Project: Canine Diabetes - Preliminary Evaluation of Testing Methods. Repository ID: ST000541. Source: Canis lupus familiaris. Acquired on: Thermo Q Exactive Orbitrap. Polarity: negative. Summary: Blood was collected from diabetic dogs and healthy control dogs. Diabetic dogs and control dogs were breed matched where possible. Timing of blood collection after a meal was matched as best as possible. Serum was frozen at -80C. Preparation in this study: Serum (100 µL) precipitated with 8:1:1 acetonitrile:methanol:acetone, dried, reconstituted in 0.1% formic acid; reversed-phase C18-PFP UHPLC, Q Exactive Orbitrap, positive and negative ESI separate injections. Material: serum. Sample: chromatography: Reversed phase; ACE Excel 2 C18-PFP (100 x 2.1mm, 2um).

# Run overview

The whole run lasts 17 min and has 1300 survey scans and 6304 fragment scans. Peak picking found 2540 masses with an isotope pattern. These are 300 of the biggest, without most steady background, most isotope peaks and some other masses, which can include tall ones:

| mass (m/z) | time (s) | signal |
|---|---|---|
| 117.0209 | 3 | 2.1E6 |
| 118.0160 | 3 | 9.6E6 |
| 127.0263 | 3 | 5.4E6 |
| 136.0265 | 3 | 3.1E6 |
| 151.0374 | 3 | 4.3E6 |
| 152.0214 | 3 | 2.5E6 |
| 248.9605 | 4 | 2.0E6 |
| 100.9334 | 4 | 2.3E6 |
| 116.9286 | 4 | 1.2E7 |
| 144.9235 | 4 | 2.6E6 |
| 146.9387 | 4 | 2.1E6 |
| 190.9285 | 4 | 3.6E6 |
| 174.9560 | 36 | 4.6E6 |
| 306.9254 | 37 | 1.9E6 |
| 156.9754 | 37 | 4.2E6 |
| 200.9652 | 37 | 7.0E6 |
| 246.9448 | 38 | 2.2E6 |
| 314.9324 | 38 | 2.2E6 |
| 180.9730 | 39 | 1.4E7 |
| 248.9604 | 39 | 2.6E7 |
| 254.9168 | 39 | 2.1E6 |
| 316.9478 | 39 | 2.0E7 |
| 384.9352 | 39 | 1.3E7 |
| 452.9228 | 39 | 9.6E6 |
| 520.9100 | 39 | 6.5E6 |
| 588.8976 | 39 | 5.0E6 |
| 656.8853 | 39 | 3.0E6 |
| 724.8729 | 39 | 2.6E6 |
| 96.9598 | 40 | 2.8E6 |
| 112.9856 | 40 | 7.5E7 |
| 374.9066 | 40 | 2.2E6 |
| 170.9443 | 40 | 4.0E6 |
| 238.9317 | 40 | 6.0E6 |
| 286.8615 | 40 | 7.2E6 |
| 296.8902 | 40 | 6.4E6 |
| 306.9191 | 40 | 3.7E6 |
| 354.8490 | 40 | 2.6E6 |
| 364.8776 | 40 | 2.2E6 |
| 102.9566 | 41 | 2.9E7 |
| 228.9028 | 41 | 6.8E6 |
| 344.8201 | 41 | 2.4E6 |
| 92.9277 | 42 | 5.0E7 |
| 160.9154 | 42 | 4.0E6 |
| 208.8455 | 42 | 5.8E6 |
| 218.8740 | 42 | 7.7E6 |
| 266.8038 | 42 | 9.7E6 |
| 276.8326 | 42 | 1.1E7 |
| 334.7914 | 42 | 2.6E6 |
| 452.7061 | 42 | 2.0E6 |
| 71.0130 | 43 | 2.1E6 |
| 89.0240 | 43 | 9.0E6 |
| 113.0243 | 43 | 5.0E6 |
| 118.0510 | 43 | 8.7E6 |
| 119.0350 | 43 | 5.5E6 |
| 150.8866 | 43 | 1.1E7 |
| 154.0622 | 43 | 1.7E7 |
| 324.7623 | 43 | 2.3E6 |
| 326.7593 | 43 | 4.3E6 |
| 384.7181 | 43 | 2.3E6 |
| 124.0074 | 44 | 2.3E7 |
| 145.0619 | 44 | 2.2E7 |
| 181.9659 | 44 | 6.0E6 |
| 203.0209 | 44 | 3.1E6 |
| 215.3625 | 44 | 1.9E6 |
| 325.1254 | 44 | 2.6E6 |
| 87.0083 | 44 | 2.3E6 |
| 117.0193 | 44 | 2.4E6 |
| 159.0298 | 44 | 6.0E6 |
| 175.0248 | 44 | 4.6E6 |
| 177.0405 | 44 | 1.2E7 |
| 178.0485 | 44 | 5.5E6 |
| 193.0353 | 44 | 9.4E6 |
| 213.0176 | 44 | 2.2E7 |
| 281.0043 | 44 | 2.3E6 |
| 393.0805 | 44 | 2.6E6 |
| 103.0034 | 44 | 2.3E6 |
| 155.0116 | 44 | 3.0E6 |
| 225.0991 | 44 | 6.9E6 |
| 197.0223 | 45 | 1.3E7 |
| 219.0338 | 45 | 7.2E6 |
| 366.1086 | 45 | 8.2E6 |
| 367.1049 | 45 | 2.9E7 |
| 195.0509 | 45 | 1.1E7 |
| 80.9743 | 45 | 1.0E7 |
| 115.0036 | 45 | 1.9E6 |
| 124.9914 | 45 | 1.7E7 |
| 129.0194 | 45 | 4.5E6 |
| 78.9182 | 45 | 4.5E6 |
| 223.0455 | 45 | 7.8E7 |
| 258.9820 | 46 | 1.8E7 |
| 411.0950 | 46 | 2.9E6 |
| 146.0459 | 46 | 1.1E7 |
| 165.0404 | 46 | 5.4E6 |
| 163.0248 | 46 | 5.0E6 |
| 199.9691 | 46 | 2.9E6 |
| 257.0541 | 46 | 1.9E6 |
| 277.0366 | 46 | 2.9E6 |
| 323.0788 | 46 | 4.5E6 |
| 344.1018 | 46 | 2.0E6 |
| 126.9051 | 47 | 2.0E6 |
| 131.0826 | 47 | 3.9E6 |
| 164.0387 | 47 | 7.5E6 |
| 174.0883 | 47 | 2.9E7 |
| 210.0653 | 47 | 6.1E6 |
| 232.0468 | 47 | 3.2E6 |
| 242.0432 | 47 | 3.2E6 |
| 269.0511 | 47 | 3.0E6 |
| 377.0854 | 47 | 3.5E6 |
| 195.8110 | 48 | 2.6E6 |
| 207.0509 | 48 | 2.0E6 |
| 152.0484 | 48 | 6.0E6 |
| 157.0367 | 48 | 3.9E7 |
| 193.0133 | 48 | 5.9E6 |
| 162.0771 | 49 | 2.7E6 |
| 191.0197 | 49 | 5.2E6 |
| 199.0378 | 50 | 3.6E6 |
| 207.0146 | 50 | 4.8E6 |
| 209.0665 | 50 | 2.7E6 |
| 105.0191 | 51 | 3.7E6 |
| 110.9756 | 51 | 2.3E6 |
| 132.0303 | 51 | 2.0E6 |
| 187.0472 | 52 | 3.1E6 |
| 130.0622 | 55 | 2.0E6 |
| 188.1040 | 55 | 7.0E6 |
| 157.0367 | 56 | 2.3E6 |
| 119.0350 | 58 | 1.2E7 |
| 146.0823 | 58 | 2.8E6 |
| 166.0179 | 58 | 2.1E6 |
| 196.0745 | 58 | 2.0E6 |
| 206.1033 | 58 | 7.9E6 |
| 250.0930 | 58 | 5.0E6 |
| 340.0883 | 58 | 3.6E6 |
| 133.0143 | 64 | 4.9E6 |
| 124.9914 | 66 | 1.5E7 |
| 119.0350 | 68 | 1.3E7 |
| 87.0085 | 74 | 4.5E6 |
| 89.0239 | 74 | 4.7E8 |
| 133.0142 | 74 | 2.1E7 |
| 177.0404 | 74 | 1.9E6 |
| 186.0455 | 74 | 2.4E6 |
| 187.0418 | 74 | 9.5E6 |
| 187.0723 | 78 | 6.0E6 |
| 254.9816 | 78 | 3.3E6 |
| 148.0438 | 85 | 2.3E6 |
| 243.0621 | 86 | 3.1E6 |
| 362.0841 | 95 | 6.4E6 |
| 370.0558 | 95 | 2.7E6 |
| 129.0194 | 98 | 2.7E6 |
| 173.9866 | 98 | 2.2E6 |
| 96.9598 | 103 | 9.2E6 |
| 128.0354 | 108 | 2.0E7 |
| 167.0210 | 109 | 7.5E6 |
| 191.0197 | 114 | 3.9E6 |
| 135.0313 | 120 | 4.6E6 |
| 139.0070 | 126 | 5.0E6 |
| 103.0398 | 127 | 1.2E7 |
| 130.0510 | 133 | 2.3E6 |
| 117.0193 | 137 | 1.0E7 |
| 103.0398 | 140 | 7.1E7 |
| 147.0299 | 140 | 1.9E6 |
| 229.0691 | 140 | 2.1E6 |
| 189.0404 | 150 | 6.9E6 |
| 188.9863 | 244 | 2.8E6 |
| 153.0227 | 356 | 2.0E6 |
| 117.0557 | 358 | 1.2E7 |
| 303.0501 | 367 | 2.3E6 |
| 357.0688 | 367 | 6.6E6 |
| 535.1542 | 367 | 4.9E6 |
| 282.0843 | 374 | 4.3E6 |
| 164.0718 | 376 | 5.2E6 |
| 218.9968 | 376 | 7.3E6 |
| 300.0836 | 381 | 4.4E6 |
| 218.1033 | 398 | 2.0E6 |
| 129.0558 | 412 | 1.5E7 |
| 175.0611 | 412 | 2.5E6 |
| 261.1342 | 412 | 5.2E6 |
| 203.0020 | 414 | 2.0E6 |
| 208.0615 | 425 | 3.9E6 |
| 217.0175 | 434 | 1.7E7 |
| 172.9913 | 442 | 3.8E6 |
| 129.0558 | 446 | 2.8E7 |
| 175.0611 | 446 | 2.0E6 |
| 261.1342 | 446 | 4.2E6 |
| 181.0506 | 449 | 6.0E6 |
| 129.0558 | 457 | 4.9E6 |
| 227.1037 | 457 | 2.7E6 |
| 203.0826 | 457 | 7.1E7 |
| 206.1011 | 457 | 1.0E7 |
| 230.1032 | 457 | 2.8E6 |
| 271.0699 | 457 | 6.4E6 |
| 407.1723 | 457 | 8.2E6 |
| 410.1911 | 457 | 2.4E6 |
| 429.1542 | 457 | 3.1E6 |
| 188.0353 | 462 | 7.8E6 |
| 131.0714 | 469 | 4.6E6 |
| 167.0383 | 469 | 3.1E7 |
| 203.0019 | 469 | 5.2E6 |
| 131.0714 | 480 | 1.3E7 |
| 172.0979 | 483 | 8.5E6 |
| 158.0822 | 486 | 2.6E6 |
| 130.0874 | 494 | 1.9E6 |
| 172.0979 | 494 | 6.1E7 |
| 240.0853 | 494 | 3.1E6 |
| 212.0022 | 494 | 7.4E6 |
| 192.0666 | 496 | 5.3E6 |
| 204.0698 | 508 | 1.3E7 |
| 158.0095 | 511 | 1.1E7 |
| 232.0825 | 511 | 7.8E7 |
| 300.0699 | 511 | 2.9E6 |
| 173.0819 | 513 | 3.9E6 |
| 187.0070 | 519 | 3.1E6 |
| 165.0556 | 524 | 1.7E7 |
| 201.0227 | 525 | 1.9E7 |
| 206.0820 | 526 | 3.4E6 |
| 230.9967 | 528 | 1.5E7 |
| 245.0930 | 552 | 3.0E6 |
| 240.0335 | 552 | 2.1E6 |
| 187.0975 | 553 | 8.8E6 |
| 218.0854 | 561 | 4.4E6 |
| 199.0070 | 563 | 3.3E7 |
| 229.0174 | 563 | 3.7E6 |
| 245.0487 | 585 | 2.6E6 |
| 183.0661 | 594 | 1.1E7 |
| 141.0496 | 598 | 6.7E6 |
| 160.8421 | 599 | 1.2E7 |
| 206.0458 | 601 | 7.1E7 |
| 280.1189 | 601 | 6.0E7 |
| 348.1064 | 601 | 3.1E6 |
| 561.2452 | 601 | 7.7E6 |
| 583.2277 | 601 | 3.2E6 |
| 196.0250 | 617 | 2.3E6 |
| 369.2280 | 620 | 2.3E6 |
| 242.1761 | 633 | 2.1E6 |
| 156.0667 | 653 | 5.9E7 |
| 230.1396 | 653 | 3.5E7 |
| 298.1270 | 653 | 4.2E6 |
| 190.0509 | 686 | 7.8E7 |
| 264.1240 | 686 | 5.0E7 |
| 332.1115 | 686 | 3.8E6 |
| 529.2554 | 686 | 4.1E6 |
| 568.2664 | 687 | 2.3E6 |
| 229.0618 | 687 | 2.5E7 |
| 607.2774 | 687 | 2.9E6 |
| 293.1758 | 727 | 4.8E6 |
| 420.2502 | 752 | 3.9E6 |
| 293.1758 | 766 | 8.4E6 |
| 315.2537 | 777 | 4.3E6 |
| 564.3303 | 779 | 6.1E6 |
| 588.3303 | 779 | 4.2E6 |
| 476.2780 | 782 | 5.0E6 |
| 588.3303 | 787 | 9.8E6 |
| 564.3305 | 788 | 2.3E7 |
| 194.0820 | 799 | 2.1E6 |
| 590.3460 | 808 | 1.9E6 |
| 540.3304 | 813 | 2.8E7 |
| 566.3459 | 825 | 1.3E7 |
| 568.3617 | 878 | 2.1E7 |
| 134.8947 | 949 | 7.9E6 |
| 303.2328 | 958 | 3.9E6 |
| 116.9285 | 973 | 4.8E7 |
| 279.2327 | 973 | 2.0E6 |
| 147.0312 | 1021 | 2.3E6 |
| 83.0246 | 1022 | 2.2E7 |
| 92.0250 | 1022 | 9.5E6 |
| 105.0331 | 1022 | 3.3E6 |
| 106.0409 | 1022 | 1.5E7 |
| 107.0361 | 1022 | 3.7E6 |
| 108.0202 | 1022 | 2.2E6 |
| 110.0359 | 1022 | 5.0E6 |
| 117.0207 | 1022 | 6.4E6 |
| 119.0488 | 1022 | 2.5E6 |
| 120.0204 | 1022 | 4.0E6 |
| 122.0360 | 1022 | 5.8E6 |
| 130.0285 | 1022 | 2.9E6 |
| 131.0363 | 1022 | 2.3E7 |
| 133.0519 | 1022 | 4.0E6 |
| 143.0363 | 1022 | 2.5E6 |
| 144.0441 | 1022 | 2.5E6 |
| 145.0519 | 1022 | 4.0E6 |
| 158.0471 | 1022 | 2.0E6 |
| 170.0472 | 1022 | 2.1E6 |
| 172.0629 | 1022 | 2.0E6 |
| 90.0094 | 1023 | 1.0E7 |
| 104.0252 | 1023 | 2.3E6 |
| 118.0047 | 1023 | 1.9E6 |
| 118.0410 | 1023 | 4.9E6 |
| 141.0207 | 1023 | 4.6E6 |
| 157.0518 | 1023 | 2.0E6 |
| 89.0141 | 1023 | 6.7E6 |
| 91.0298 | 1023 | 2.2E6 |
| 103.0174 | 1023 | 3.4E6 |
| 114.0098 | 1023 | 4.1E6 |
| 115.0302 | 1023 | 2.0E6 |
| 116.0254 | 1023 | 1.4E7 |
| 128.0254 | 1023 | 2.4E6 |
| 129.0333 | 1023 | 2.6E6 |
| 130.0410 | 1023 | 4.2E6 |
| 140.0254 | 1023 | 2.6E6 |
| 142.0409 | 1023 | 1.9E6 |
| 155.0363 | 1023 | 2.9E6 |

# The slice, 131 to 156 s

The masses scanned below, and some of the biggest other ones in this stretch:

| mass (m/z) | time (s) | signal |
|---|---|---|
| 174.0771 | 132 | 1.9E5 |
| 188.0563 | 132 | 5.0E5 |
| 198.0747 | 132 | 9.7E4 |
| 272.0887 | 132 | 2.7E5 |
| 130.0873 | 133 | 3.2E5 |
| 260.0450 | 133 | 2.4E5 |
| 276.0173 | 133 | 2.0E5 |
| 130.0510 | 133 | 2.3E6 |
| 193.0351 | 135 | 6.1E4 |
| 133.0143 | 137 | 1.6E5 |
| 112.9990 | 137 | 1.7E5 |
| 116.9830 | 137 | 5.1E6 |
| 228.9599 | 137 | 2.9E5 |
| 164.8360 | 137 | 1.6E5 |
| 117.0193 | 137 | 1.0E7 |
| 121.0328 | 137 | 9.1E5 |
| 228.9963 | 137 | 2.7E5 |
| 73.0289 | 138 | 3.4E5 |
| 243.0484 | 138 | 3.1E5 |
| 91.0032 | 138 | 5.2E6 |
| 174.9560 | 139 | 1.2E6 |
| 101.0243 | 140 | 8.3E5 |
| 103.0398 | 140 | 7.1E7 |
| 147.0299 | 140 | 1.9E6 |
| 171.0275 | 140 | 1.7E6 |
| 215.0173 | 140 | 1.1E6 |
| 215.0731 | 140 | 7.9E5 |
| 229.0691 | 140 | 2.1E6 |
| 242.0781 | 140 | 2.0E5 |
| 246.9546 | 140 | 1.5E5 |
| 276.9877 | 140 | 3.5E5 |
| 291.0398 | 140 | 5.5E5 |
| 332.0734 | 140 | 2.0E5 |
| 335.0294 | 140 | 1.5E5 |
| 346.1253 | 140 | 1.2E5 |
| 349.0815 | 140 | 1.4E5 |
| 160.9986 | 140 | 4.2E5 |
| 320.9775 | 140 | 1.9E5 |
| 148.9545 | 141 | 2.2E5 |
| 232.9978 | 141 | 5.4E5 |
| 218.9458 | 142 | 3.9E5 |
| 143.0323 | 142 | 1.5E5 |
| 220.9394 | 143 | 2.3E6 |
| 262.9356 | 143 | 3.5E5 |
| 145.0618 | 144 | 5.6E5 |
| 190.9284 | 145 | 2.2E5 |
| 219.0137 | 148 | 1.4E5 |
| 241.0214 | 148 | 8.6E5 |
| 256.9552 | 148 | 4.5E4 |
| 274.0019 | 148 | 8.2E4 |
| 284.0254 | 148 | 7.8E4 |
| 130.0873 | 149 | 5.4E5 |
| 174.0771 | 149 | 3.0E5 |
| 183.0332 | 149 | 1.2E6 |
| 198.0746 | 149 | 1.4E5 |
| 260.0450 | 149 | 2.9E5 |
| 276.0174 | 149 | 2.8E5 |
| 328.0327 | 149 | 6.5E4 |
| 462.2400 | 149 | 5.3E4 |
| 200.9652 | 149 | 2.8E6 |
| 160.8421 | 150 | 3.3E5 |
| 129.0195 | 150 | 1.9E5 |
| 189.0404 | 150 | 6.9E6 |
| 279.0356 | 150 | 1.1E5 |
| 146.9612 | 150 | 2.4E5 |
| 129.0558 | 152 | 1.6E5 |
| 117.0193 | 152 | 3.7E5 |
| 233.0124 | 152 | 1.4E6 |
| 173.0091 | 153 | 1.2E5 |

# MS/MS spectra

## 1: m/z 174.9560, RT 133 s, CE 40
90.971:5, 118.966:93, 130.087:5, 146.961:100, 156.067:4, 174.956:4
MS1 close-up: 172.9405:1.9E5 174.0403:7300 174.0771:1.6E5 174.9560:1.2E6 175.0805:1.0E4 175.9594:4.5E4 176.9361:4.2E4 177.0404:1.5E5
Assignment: Probably not a sample metabolite as such: calcium adduct ion, CaC3H3O6-. Estimated probability 0.89.

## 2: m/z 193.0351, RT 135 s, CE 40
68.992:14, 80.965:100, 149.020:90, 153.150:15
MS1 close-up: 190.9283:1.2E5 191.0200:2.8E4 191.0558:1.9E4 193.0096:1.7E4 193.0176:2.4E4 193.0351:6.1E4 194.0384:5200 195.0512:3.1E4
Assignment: The ion is C6H9O7-. Another ion of the same compound would help confirm this. Some main peaks are unassigned, so the spectrum may be mixed.

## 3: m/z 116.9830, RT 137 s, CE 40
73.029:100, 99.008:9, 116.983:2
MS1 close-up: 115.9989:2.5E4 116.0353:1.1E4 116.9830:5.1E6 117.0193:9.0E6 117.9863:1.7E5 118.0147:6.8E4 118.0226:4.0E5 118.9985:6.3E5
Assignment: Tentative composition C3HO5-. Some main peaks are unassigned, so the spectrum may be mixed. The spectrum may be mixed.

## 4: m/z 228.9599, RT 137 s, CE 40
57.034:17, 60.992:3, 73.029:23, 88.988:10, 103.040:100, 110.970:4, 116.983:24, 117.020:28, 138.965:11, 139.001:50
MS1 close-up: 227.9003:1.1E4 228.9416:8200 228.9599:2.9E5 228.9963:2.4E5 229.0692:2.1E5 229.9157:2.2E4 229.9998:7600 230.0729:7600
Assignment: Likely inorganic or metal-containing ion. A better scan would help confirm this. Estimated probability 0.78. The spectrum may be mixed.

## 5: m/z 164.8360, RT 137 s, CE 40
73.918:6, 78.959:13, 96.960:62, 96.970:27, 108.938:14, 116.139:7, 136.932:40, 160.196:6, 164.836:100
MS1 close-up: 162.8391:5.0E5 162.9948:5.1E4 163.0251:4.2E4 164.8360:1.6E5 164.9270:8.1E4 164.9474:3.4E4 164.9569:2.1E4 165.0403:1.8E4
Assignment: Likely inorganic or metal-containing ion. Estimated probability 0.80.

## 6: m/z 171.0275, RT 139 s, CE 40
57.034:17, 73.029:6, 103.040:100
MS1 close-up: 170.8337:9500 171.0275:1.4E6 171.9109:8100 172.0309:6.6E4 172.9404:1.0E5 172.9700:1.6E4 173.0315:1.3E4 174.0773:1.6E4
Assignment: Ion C5H8NaO5-, likely [M-H+HCOONa]- of C4H8O3; structure open. Another ion of the same compound would help confirm this. Estimated probability 0.93.
Peaks: 103.040 C4H7O3- loss of CHNaO2; 73.029 C3H5O2- loss of C2H3NaO3; 57.034 C3H5O- loss of C2H3NaO4

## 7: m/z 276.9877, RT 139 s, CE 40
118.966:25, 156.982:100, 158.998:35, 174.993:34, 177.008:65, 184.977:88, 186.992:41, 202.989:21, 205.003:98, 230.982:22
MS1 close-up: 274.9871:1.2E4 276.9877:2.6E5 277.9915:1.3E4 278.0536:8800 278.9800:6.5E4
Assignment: Likely metal adduct ion. Estimated probability 0.73.

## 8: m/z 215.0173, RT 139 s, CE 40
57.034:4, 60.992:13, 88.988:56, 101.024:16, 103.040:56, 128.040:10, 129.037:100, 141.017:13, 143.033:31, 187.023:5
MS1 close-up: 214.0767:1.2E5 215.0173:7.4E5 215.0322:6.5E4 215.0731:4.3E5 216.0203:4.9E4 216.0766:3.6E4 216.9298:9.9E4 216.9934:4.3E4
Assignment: Ion C6H8NaO7-, likely [M-H+HCOONa]- of C5H8O5; structure open. Another ion of the same compound would help confirm this. Estimated probability 0.92.
Peaks: 187.023 C5H8NaO6- loss of CO; 143.033 C4H8NaO4- loss of C2O3; 141.017 C4H6NaO4- loss of C2H2O3; 103.040 C4H7O3- loss of C2HNaO4; 101.024 C4H5O3- loss of C2H3NaO4; 88.988 C2HO4- loss of C4H7NaO3; 60.992 CHO3- loss of C5H7NaO4; 57.034 C3H5O- loss of C3H3NaO6

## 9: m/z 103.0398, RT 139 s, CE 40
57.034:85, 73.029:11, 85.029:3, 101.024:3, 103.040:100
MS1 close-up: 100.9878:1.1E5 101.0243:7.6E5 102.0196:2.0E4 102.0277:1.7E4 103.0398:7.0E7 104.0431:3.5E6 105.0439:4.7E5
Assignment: Elutes with scan 6, and together they fit one molecule, C4H8O3, as [M-H+HCOONa]- there and [M-H]- here. That would make the ion C4H7O3-.
Peaks: 103.040 C4H7O3- precursor; 73.029 C3H5O2- loss of CH2O; 57.034 C3H5O- loss of CH2O2

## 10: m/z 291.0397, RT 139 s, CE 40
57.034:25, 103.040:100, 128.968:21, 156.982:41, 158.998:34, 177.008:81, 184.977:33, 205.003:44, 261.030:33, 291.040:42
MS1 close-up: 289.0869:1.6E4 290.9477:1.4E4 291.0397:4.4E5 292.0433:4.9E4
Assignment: Neutral losses: CH2O to 261.030, C5H8O4 to 158.998. Tentative formulas, best first: C7H17O8P2-, score 0.33. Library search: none.

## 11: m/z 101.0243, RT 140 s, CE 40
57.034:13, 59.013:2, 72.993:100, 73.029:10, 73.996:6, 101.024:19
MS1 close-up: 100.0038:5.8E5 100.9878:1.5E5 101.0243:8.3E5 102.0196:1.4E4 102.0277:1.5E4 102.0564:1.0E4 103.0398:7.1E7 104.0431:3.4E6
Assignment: Tentative composition C4H5O3-. Estimated probability 0.67.
Peaks: 101.024 C4H5O3- precursor; 73.029 C3H5O2- loss of CO; 72.993 C2HO3- loss of C2H4; 57.034 C3H5O- loss of CO2

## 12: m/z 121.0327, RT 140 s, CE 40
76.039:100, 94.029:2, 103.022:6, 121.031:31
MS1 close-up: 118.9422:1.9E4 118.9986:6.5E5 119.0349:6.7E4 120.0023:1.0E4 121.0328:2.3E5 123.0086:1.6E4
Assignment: Tentative composition C4H9O2S-. Some main peaks are unassigned, so the spectrum may be mixed.

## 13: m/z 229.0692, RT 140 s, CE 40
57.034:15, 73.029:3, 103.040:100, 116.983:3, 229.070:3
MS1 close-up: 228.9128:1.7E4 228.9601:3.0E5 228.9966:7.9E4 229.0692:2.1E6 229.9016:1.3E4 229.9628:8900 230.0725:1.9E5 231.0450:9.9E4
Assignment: Elutes with scan 6, and together they fit one molecule, C4H8O3, as [M-H+HCOONa]- there and [2M+Na-2H]- here. From this scan alone: No formula scored well. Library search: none.

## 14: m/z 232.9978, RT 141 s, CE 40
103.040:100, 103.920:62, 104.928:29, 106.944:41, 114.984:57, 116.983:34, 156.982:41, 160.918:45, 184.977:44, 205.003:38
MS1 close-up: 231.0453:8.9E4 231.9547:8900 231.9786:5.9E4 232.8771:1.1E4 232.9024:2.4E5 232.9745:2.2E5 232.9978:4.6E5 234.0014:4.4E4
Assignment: Likely inorganic or metal-containing ion. Estimated probability 0.80. The spectrum may be mixed.

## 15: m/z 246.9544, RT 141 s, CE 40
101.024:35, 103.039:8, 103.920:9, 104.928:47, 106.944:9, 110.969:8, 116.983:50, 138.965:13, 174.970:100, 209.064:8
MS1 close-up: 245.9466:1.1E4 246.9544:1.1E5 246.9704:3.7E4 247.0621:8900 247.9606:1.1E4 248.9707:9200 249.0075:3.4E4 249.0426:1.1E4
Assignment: Likely inorganic or metal-containing ion. Estimated probability 0.80.

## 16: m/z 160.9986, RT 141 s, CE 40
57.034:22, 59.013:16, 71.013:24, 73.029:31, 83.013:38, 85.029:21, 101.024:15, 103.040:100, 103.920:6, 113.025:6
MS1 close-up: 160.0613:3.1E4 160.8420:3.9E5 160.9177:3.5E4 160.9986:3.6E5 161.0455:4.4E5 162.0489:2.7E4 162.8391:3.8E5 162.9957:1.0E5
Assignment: No formula scored well. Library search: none. The spectrum may be mixed.

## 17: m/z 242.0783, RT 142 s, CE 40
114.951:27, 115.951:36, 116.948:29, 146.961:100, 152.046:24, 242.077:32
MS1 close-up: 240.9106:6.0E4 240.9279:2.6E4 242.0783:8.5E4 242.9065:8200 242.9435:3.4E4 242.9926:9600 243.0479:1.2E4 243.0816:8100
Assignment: The ion is C9H12N3O5-. A better scan would help confirm this. Some main peaks are unassigned, so the spectrum may be mixed.

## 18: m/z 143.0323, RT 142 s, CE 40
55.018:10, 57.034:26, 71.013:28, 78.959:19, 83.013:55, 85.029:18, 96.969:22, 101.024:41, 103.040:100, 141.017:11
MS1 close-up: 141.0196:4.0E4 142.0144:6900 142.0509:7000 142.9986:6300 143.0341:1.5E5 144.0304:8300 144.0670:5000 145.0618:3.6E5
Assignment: Tentative composition C6H7O4-. Estimated probability 0.87.
Peaks: 101.024 C4H5O3- loss of C2H2O; 85.029 C4H5O2- loss of C2H2O2; 83.013 C4H3O2- loss of C2H4O2; 71.013 C3H3O2- loss of C3H4O2; 57.034 C3H5O- loss of C3H2O3; 55.018 C3H3O- loss of C3H4O3

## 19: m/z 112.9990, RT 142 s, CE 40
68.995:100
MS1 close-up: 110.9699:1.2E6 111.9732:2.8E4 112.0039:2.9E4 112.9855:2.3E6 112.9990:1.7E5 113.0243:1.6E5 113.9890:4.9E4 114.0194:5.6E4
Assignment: The ion is C3HN2O3-. Some main peaks are unassigned, so the spectrum may be mixed. The spectrum may be mixed.

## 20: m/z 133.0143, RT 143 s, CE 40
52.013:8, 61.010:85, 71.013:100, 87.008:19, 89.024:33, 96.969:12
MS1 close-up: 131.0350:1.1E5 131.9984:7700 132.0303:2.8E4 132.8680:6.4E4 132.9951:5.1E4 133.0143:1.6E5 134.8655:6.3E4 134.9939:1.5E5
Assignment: The ion is C4H5O5-. Estimated probability 1.00.
Peaks: 89.024 C3H5O3- loss of CO2; 87.008 C3H3O3- loss of CH2O2; 71.013 C3H3O2- loss of CH2O3

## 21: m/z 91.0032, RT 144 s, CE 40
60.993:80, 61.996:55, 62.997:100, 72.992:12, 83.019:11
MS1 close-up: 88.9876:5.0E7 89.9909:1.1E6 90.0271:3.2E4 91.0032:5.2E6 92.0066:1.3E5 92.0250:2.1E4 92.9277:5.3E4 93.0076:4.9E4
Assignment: Neutral losses: H2O to 72.992, CH2O to 60.993. No formula scored well. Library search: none.

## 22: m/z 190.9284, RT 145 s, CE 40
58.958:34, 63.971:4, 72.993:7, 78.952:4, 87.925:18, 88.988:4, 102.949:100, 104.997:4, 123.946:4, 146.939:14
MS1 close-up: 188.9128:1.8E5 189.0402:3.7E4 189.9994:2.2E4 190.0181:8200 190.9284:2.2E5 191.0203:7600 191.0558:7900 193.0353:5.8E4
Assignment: Likely inorganic or metal-containing ion. Estimated probability 0.80.

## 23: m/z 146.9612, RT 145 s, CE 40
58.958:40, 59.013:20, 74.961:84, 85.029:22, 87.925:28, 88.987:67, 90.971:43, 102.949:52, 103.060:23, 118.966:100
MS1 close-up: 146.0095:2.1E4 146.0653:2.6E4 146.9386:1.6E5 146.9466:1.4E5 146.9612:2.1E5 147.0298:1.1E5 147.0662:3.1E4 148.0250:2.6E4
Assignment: Likely inorganic or metal-containing ion. Estimated probability 0.80. The spectrum may be mixed.

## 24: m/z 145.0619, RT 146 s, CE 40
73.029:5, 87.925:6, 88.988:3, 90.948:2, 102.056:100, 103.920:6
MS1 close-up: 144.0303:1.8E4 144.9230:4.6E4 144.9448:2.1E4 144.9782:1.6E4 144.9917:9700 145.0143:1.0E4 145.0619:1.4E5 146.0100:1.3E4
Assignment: Likely beta-Ureidoisobutyric acid, CC(CNC(N)=O)C(=O)O (C5H10N2O3, [M-H]-). Estimated probability 0.86.
Peaks: 102.056 C4H8NO2- loss of HNCO; 73.029 C3H5O2- loss of C2H4N2O
Ranked candidates for C5H10N2O3 [M-H]-: beta-Ureidoisobutyric acid, CC(CNC(N)=O)C(=O)O 86%; none of these 14%

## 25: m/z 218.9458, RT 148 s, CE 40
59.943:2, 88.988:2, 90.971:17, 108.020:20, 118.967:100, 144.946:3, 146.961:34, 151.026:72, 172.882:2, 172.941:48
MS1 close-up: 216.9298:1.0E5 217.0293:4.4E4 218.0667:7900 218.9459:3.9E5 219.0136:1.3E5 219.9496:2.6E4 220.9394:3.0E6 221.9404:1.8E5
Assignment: Likely inorganic or metal-containing ion. Estimated probability 0.80.

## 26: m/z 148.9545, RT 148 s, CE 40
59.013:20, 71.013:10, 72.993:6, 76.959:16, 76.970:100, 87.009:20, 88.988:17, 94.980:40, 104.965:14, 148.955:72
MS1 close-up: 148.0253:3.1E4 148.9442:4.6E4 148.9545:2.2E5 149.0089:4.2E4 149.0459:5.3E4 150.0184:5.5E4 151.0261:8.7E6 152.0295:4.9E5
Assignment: Likely inorganic or metal-containing ion. Estimated probability 0.80.

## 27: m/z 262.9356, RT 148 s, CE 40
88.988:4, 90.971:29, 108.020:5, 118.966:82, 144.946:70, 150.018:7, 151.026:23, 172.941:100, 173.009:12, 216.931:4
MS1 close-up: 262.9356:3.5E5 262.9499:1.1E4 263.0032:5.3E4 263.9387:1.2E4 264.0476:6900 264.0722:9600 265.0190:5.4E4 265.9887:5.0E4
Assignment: Likely inorganic or metal-containing ion. Estimated probability 0.80.

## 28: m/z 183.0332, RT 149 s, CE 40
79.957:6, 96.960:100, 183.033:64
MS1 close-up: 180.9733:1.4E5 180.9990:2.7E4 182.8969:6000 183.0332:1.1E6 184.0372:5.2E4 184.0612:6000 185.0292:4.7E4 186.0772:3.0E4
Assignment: Ion C5H11O5S-, likely [M-H]- of C5H12O5S; structure open. Estimated probability 0.90.
Peaks: 183.033 C5H11O5S- precursor; 96.960 HO4S- loss of C5H10O
Ranked candidates for C5H12O5S [M-H]-: 1-hydroxypentan-3-yl hydrogen sulfate, CCC(CCO)OS(=O)(=O)O 14%; 1-methoxybutan-2-yl hydrogen sulfate, CCC(COC)OS(=O)(=O)O 8%; 4-hydroxypentyl hydrogen sulfate, CC(O)CCCOS(=O)(=O)O 8%; pentoxy hydrogen sulfate, CCCCCOOS(=O)(=O)O 5%; none of these 65%

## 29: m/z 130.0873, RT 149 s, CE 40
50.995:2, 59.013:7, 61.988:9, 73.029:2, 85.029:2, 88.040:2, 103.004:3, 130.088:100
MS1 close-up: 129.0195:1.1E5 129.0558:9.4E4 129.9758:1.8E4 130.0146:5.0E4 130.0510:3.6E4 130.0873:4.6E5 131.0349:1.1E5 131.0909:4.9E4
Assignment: The ion is C6H12NO2-.

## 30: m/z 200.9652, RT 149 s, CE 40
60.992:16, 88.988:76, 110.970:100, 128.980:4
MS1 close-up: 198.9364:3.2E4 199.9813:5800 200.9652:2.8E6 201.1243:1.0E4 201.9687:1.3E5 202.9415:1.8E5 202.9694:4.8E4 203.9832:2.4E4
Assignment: Likely inorganic or metal-containing ion. Estimated probability 0.80.

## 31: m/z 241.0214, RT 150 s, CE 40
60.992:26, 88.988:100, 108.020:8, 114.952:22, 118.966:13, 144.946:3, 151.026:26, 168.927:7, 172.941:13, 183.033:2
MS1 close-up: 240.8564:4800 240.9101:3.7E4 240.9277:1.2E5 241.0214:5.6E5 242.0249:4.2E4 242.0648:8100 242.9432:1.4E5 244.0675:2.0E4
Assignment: Tentative composition C7H5N4O6-. Estimated probability 0.71.
Peaks: 151.026 C5H3N4O2- loss of C2H2O4; 108.020 C4H2N3O- loss of C3H3NO5; 88.988 C2HO4- loss of C5H4N4O2; 60.992 CHO3- loss of C6H4N4O3

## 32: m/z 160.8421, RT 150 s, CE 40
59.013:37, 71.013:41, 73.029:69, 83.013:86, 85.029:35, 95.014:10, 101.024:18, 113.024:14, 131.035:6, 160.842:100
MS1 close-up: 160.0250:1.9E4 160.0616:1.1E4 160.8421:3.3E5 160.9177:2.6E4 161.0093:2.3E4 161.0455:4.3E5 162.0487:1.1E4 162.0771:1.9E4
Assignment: Likely inorganic or metal-containing ion. A better scan would help confirm this. Estimated probability 0.78. The spectrum may be mixed.

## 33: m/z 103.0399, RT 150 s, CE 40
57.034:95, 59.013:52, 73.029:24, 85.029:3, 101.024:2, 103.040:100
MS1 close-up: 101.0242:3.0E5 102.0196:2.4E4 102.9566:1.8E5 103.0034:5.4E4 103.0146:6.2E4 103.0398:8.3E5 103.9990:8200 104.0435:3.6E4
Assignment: Elutes with scan 6, and the two masses fit one molecule, C4H8O3, as [M-H+HCOONa]- there and [M-H]- here. So this ion is probably C4H7O3-.
Peaks: 103.040 C4H7O3- precursor; 73.029 C3H5O2- loss of CH2O; 59.013 C2H3O2- loss of C2H4O; 57.034 C3H5O- loss of CH2O2

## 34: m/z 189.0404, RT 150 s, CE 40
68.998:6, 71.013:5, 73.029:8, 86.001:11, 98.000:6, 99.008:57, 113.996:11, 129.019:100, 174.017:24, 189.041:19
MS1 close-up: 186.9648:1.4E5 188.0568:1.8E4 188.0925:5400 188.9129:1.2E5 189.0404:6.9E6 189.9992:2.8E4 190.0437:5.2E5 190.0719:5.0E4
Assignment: The ion is C7H9O6-. Another ion of the same compound would help confirm this. Estimated probability 0.94.
Peaks: 189.041 C7H9O6- precursor; 174.017 C6H6O6-•; 129.019 C5H5O4- loss of C2H4O2; 113.996 C4H2O4-•; 99.008 C4H3O3- loss of C3H6O3; 73.029 C3H5O2- loss of C4H4O4; 71.013 C3H3O2- loss of C4H6O4; 68.998 C3HO2- loss of C4H8O4

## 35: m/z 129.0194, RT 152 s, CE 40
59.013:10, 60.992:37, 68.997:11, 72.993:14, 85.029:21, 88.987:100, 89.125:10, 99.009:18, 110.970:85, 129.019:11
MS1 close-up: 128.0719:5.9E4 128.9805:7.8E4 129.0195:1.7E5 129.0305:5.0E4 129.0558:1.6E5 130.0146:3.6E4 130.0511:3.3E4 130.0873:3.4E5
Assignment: Tentative composition C5H5O4-. Estimated probability 0.58. The spectrum may be mixed.
Peaks: 129.019 C5H5O4- precursor; 99.009 C4H3O3- loss of CH2O; 88.987 C2HO4- loss of C3H4; 85.029 C4H5O2- loss of CO2; 72.993 C2HO3- loss of C3H4O; 68.997 C3HO2- loss of C2H4O2; 60.992 CHO3- loss of C4H4O; 59.013 C2H3O2- loss of C3H2O2

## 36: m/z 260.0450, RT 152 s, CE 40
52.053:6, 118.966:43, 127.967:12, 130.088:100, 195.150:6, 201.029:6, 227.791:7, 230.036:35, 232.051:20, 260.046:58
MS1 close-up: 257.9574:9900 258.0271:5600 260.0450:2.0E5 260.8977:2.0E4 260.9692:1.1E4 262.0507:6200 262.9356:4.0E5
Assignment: Neutral losses: CO to 232.051, CH2O to 230.036. No formula scored well. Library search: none.

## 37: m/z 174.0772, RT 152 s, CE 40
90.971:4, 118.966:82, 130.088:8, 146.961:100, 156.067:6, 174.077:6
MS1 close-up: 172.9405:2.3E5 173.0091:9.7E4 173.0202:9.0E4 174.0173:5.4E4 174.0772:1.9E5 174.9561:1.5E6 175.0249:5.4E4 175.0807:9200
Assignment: The ion is C7H12NO4-. Some main peaks are unassigned, so the spectrum may be mixed.

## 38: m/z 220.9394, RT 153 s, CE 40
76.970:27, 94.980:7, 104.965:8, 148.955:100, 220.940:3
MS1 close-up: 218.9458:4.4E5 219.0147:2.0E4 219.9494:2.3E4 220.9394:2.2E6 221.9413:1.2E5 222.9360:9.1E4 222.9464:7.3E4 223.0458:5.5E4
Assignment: Likely inorganic or metal-containing ion. Estimated probability 0.80.

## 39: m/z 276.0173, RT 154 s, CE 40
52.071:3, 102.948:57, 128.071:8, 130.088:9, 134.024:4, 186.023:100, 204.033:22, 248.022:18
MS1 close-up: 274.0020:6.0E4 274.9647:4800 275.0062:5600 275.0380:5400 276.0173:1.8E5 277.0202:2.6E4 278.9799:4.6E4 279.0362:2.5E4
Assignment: Neutral losses: CO to 248.022. No formula scored well. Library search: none.

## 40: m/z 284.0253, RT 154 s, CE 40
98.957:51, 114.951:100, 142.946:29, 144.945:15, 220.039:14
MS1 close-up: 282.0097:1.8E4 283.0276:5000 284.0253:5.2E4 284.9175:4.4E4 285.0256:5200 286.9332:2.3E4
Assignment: Likely inorganic or metal-containing ion. Estimated probability 0.65.

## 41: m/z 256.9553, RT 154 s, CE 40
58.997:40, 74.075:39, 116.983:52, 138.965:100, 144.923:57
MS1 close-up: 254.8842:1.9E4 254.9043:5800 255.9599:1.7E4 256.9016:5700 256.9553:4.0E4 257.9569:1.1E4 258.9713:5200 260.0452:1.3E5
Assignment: Likely inorganic or metal-containing ion. Estimated probability 0.65.

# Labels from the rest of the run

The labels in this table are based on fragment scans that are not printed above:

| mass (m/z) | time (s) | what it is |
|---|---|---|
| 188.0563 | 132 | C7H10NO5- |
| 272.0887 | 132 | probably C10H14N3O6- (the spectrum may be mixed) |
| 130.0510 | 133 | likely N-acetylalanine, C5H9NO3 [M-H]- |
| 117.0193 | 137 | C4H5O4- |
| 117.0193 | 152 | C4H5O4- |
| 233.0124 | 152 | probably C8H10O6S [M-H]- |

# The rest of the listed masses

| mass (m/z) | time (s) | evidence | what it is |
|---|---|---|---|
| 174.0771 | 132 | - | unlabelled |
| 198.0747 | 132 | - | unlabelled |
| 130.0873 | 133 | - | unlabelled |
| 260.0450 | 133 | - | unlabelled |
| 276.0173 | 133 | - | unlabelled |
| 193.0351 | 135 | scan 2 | probably C6H9O7- (the spectrum may be mixed) |
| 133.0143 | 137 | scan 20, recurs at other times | C4H5O5- (perhaps background, or a peak's tail) |
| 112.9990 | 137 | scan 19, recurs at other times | probably C3HN2O3- (the spectrum may be mixed) (perhaps background, or a peak's tail) |
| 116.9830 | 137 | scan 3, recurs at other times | tentatively C3HO5- (the spectrum may be mixed) (perhaps background, or a peak's tail) |
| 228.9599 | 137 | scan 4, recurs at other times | probably an inorganic or metal-containing ion (perhaps background, or a peak's tail) |
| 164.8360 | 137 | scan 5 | probably an inorganic or metal-containing ion |
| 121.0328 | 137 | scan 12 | tentatively C4H9O2S- (the spectrum may be mixed) |
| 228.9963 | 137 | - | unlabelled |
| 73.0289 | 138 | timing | probably an in-source fragment of the molecule that gives 101.0243 (tentatively C4H6O3) |
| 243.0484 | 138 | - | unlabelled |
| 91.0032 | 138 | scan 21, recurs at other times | unlabelled (perhaps background, or a peak's tail) |
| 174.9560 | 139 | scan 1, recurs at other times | probably a calcium adduct ion (perhaps background, or a peak's tail) |
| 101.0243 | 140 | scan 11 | tentatively C4H5O3-, which with 73.0289 fits [M-H]- of C4H6O3 |
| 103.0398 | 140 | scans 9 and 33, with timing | probably [M-H]- of the molecule that gives 171.0275 (C4H8O3) |
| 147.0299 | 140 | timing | probably [M-H]- of the molecule that gives 215.0173 (C5H8O5) |
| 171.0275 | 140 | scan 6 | probably C4H8O3 [M-H+HCOONa]- |
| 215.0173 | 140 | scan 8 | probably C5H8O5 [M-H+HCOONa]- |
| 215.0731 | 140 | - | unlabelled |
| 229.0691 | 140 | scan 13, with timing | probably [2M+Na-2H]- of the molecule that gives 171.0275 (C4H8O3) |
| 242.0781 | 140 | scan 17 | probably C9H12N3O5- (the spectrum may be mixed) |
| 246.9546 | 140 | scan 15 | probably an inorganic or metal-containing ion |
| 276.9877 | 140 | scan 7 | probably a metal adduct ion |
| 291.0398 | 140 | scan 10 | unlabelled |
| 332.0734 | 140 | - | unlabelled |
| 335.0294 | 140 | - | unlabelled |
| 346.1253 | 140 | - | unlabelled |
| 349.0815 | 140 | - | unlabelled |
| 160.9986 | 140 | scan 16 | unlabelled |
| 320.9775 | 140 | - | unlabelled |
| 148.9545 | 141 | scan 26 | probably an inorganic or metal-containing ion |
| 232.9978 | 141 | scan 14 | probably an inorganic or metal-containing ion |
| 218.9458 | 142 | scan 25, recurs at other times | probably an inorganic or metal-containing ion (perhaps background, or a peak's tail) |
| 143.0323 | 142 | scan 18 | tentatively C6H7O4- |
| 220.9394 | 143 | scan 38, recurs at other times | probably an inorganic or metal-containing ion (perhaps background, or a peak's tail) |
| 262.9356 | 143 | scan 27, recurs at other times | probably an inorganic or metal-containing ion (perhaps background, or a peak's tail) |
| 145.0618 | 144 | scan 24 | likely beta-Ureidoisobutyric acid, C5H10N2O3 [M-H]- |
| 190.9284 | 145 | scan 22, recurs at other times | probably an inorganic or metal-containing ion (perhaps background, or a peak's tail) |
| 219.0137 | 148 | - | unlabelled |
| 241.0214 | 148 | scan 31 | tentatively C7H5N4O6- |
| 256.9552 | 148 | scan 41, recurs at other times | probably an inorganic or metal-containing ion (perhaps background, or a peak's tail) |
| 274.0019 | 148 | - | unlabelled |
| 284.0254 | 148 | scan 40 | probably an inorganic or metal-containing ion |
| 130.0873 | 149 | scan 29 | probably C6H12NO2- |
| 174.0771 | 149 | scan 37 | probably C7H12NO4- (the spectrum may be mixed) |
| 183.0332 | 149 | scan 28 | probably C5H12O5S [M-H]- |
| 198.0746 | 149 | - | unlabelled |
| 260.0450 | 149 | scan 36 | unlabelled |
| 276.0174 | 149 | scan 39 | unlabelled |
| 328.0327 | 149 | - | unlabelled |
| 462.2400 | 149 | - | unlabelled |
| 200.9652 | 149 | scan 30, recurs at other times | probably an inorganic or metal-containing ion (perhaps background, or a peak's tail) |
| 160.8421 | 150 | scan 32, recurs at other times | probably an inorganic or metal-containing ion (perhaps background, or a peak's tail) |
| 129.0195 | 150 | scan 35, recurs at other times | tentatively C5H5O4- (the spectrum may be mixed) (perhaps background, or a peak's tail) |
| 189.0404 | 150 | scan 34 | probably C7H9O6- |
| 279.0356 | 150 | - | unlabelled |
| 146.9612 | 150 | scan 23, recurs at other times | probably an inorganic or metal-containing ion (perhaps background, or a peak's tail) |
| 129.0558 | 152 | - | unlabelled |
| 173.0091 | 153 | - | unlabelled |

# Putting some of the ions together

- At 140 s, 3 masses probably come from one molecule, C4H8O3: 171.0275 [M-H+HCOONa]-, 103.0398 [M-H]- and 229.0691 [2M+Na-2H]-.
- At 140 s, 2 masses probably come from one molecule, C5H8O5: 215.0173 [M-H+HCOONa]- and 147.0299 [M-H]-.
- At 140 s, 2 masses probably come from one molecule, C4H6O3: 101.0243 [M-H]- and 73.0289 fragment.